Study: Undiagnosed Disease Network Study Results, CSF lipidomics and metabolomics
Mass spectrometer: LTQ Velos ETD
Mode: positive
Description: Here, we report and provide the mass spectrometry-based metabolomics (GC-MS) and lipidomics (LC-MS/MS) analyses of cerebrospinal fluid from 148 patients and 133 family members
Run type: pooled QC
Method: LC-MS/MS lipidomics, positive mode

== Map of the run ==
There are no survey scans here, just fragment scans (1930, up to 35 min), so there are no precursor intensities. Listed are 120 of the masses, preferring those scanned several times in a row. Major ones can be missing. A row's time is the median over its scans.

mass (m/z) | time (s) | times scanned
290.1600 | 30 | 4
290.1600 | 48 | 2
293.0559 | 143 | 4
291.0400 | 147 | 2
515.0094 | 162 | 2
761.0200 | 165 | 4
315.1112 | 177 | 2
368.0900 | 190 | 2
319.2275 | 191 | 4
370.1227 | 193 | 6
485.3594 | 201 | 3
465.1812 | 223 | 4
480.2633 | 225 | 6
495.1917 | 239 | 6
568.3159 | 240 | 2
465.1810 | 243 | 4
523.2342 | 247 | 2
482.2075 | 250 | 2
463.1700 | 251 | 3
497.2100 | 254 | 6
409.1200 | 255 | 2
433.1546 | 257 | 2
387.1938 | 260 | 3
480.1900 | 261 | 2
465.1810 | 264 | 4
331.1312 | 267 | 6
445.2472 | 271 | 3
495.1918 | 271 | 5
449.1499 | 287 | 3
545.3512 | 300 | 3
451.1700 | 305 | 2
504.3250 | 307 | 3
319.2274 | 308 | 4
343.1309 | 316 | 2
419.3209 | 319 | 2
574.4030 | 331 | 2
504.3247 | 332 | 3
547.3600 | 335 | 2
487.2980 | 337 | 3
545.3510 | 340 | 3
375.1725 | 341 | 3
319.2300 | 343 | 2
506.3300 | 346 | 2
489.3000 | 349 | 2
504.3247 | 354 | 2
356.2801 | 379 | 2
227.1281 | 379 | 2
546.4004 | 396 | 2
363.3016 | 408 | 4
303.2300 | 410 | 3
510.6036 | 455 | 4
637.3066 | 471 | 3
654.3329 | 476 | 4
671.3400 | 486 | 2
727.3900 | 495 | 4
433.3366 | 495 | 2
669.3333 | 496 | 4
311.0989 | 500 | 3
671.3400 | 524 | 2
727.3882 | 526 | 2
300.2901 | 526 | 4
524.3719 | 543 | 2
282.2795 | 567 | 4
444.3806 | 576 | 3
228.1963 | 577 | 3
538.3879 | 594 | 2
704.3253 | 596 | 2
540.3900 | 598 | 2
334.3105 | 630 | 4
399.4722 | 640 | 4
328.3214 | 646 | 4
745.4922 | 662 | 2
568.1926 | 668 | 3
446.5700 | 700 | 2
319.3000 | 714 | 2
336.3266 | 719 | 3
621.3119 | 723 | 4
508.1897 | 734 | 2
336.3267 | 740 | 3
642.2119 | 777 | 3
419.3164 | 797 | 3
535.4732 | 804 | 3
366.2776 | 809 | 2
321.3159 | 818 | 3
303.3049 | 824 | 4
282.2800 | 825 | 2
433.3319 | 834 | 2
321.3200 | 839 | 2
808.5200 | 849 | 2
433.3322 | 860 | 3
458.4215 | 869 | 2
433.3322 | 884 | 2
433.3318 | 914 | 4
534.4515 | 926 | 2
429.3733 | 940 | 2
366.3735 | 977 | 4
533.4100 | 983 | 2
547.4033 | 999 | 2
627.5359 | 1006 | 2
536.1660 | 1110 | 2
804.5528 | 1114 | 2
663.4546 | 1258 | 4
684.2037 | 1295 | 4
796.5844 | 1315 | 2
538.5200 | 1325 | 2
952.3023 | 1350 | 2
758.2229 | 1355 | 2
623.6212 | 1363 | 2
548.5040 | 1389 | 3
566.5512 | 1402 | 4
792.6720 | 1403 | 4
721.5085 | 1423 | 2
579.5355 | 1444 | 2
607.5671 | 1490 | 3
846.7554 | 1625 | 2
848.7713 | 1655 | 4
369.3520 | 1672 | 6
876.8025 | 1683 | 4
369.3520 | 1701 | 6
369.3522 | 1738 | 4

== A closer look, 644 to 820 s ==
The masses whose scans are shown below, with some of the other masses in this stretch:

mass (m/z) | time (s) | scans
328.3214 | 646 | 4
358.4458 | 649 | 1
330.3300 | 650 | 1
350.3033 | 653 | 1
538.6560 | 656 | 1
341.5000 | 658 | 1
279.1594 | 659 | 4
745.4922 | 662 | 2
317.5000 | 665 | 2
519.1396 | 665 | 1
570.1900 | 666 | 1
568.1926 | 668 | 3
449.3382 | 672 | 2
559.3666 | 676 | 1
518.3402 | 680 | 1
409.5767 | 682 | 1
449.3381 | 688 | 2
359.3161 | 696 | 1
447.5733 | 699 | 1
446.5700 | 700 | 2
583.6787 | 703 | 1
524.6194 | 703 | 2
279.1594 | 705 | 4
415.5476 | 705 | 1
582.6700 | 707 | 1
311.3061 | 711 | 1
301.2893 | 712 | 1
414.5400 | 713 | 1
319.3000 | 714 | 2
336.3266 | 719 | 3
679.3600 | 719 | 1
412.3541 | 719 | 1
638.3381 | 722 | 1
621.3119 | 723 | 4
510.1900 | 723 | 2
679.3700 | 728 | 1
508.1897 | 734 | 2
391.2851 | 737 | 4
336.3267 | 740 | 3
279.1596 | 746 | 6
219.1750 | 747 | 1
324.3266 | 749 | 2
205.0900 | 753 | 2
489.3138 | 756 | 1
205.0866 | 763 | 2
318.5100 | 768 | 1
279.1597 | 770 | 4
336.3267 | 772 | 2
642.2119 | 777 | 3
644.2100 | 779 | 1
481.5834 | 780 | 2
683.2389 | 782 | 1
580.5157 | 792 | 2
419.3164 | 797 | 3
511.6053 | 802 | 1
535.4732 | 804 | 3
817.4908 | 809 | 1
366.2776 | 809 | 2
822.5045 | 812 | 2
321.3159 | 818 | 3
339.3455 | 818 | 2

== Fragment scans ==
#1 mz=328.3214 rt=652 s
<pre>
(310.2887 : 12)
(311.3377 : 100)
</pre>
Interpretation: Ion formula C20H42NO2+; adduct and structure open. Some main peaks are unassigned, so the spectrum may be mixed.

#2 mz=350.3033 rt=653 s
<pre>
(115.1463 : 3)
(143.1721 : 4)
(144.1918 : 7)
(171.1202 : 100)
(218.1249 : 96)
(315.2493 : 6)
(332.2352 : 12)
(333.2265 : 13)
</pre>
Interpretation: Tentative composition C20H41NNaO2+. Another ion of the same compound would help confirm this.

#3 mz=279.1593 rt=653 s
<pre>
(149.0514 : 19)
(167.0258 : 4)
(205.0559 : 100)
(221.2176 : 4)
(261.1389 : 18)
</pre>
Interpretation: Ion formula C16H23O4+; adduct and structure open. A better scan would help confirm this. Some main peaks are unassigned, so the spectrum may be mixed.

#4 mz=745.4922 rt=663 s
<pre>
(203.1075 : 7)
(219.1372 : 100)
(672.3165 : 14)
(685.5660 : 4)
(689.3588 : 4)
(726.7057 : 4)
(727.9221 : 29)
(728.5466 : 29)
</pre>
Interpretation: C44H65N4O6+; most likely C44H61N3O6 as [M+NH4]+. No structure assigned. Another ion of the same compound would help confirm this.

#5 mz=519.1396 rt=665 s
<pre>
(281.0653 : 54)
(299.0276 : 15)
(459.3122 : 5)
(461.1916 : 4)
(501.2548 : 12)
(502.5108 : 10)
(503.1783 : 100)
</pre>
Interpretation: Likely siloxane background ion. A better scan would help confirm this.

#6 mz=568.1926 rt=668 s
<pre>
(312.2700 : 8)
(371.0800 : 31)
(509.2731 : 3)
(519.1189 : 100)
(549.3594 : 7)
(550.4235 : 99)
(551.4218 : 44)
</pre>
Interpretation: Likely siloxane background ion. A better scan would help confirm this.

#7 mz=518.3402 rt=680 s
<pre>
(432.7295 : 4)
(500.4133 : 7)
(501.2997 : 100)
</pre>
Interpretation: Candidate ion formulas, none certain: C30H49NO4P+ 0.48. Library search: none.

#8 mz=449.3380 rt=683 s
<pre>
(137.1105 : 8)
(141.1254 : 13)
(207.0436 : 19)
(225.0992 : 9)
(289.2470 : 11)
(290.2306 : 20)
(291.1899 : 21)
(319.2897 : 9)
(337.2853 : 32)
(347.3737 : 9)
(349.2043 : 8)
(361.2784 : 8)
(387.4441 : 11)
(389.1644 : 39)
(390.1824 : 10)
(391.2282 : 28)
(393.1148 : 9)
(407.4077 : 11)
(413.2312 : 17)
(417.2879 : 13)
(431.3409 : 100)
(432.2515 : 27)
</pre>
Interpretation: Tentative composition C26H45N2O4+. A better scan would help confirm this.

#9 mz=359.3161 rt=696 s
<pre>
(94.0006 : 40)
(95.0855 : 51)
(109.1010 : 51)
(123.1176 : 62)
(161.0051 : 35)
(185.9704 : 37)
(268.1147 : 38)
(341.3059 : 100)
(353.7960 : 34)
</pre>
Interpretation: Precursor loses H2O to 341.3059. Assigned ions: 341.3059 C21H41O3+, 123.1176 C9H15+. A weak lead: MG 18:0, C21H42O4, [M+H]+.

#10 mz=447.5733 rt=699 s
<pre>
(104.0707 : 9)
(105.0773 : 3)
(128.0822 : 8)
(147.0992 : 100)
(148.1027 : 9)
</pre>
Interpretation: Fragments with one fitting formula: 128.0822 C5H10N3O+, 104.0707 C4H10NO2+. No confident formula. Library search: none.

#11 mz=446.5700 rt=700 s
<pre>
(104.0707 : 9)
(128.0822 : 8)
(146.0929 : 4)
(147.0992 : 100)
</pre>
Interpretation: Likely siloxane background ion. A better scan would help confirm this.

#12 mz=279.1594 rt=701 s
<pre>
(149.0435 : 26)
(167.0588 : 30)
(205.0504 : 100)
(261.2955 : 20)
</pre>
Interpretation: Ion formula C16H23O4+; adduct and structure open. A better scan would help confirm this. Some main peaks are unassigned, so the spectrum may be mixed.

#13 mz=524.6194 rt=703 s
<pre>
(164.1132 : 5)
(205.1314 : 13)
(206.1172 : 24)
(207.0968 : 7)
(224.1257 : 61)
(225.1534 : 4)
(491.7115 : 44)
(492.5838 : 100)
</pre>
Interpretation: Likely inorganic or metal-containing ion. A better scan would help confirm this.

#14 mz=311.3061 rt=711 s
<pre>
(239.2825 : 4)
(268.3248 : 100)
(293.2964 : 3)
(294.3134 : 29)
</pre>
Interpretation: Tentative composition C19H39N2O+. Some main peaks are unassigned, so the spectrum may be mixed.

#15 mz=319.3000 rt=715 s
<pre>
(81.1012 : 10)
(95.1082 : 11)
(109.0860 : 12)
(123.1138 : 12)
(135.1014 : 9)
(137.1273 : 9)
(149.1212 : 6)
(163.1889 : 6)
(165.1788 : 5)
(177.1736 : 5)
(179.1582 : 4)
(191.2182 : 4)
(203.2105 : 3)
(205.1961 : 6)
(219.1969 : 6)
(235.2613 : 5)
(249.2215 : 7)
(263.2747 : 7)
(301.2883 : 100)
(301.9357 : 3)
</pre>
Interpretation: Peaks explained: 263.2747 C19H35+, 249.2215 C17H29O+, 205.1961 C15H25+. Tentative composition C22H39O+.

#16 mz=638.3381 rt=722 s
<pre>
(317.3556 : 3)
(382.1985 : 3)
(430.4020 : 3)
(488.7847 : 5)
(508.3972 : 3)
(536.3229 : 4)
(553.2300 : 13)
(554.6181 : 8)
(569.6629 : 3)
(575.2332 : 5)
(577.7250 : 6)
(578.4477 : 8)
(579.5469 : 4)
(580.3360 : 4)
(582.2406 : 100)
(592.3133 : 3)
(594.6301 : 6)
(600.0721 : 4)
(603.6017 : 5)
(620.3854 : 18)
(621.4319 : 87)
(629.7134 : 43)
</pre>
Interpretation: Tentative composition C33H54NO7P2+. Another ion of the same compound would help confirm this. Some main peaks are unassigned, so the spectrum may be mixed.

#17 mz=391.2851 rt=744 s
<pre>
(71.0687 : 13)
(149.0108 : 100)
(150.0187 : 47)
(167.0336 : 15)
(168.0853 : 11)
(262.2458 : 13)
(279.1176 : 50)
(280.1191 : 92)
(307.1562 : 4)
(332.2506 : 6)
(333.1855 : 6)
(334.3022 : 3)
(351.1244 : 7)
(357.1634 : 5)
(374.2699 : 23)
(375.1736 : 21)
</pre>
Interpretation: Tentative composition C24H39O4+. A better scan would help confirm this. Some main peaks are unassigned, so the spectrum may be mixed.

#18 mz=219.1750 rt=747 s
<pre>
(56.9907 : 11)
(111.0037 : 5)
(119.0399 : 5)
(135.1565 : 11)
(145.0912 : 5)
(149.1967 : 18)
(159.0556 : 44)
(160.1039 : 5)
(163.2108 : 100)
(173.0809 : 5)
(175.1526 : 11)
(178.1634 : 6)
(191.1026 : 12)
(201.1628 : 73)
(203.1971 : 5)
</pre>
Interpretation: Tentative composition C15H23O+. A better scan would help confirm this.

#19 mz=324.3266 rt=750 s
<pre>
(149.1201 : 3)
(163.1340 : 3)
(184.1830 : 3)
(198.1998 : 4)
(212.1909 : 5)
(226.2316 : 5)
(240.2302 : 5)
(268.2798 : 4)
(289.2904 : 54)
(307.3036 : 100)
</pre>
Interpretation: Precursor loses H2O + NH3 to 289.2904. Tentative composition C21H42NO+.

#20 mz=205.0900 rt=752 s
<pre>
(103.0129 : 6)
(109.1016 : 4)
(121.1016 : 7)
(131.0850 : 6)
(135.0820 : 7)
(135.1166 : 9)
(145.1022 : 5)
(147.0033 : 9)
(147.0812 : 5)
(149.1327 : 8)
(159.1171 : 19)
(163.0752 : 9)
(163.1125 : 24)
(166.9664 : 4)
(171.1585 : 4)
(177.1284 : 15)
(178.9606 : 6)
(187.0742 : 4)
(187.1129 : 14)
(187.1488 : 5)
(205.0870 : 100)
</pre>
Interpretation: Fragments with one fitting formula: 109.1016 C8H13+. No confident formula. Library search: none.

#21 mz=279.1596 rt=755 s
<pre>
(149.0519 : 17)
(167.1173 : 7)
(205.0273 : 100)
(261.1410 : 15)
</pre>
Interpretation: Ion formula C16H23O4+; adduct and structure open. A better scan would help confirm this. Some main peaks are unassigned, so the spectrum may be mixed.

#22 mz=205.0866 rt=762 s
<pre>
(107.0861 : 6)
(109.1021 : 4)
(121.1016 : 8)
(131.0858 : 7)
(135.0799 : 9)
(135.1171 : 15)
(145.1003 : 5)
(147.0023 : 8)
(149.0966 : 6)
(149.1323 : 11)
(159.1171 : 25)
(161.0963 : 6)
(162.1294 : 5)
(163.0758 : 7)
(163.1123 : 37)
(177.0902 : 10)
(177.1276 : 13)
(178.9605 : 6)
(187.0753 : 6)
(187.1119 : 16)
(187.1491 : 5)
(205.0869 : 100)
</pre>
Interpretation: Precursor loses H2O to 187.0753, C2H2O to 163.0758, CO2 to 161.0963, C2H2O3 to 131.0858. Tentative composition C12H13O3+. A better scan would help confirm this.

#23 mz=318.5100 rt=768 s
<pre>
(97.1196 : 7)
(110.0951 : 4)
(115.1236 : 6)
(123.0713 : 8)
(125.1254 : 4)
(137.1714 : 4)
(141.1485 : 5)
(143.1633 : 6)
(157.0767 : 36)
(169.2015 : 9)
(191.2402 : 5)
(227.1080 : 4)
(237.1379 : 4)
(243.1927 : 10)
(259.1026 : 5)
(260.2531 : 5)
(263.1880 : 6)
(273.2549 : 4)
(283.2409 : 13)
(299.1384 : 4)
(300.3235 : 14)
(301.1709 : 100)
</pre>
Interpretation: Fragments with one fitting formula: 115.1236 C6H15N2+. No confident formula. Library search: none.

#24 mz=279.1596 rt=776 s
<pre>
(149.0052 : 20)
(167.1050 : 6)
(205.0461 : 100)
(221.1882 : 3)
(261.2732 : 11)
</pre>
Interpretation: Ion formula C16H23O4+; adduct and structure open. A better scan would help confirm this. Some main peaks are unassigned, so the spectrum may be mixed.

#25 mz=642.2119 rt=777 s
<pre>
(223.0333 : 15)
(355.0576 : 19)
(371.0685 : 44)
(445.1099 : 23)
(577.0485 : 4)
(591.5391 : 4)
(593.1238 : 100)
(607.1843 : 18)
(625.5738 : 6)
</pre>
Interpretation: Likely siloxane background ion. A better scan would help confirm this.

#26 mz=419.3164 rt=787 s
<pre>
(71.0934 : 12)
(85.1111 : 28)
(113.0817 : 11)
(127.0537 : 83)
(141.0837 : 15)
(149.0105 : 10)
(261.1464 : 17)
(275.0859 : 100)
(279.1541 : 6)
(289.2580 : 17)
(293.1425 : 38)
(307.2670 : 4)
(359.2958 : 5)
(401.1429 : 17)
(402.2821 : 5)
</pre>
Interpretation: Fragment formulas: 359.2958 C24H39O2+, 127.0537 C10H7+. Tentative composition C26H43O4+. Some main peaks are unassigned, so the spectrum may be mixed.

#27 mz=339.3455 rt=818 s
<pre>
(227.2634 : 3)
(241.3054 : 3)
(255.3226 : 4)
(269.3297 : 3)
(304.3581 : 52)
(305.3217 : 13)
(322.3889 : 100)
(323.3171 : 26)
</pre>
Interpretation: Ion formula C22H44NO+; adduct and structure open. The selected precursor is its M+1 isotope peak.

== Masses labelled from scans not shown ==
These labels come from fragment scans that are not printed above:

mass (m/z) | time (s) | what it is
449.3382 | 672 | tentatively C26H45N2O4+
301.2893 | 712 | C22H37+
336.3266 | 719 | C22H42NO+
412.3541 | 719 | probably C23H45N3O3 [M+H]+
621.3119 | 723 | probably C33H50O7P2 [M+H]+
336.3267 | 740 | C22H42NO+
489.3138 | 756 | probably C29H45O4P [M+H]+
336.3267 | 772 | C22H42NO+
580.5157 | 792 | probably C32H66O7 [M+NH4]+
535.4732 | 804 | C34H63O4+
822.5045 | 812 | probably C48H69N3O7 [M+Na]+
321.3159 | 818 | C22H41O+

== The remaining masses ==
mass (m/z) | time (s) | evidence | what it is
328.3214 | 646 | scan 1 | probably C20H42NO2+ (the spectrum may be mixed)
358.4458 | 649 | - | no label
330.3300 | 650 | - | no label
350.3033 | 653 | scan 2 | tentatively C20H41NNaO2+
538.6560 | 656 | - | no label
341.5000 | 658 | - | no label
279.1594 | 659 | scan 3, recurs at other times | probably C16H23O4+ (the spectrum may be mixed) (perhaps background, or a peak's tail)
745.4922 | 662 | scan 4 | probably C44H61N3O6 [M+NH4]+
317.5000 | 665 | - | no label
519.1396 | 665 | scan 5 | probably a siloxane background ion
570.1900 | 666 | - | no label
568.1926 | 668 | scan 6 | probably a siloxane background ion
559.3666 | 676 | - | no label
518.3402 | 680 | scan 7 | no label
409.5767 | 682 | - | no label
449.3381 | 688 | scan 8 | tentatively C26H45N2O4+
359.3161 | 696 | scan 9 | tentatively MG 18:0, C21H42O4 [M+H]+
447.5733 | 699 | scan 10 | no label
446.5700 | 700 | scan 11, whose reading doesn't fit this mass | no label
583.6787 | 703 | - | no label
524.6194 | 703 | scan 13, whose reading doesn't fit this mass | no label
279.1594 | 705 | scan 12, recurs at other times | probably C16H23O4+ (the spectrum may be mixed) (perhaps background, or a peak's tail)
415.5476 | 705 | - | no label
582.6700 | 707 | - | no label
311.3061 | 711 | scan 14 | tentatively C19H39N2O+ (the spectrum may be mixed)
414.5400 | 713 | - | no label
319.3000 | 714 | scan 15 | tentatively C22H39O+
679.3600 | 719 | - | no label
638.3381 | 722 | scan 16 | tentatively C33H54NO7P2+ (the spectrum may be mixed)
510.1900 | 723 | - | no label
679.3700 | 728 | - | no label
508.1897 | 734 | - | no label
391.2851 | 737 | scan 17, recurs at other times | tentatively C24H39O4+ (the spectrum may be mixed) (perhaps background, or a peak's tail)
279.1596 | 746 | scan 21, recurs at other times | probably C16H23O4+ (the spectrum may be mixed) (perhaps background, or a peak's tail)
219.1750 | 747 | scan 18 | tentatively C15H23O+
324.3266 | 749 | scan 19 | tentatively C21H42NO+
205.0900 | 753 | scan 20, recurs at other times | no label (perhaps background, or a peak's tail)
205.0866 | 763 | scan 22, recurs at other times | tentatively C12H13O3+ (perhaps background, or a peak's tail)
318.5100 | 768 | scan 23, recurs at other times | no label (perhaps background, or a peak's tail)
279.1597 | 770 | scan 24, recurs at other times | probably C16H23O4+ (the spectrum may be mixed) (perhaps background, or a peak's tail)
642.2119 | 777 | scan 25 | probably a siloxane background ion
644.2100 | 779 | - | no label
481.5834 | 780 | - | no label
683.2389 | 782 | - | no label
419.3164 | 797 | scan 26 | tentatively C26H43O4+ (the spectrum may be mixed)
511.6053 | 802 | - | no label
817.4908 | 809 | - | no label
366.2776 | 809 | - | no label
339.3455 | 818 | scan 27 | perhaps an isotope peak of C22H44NO+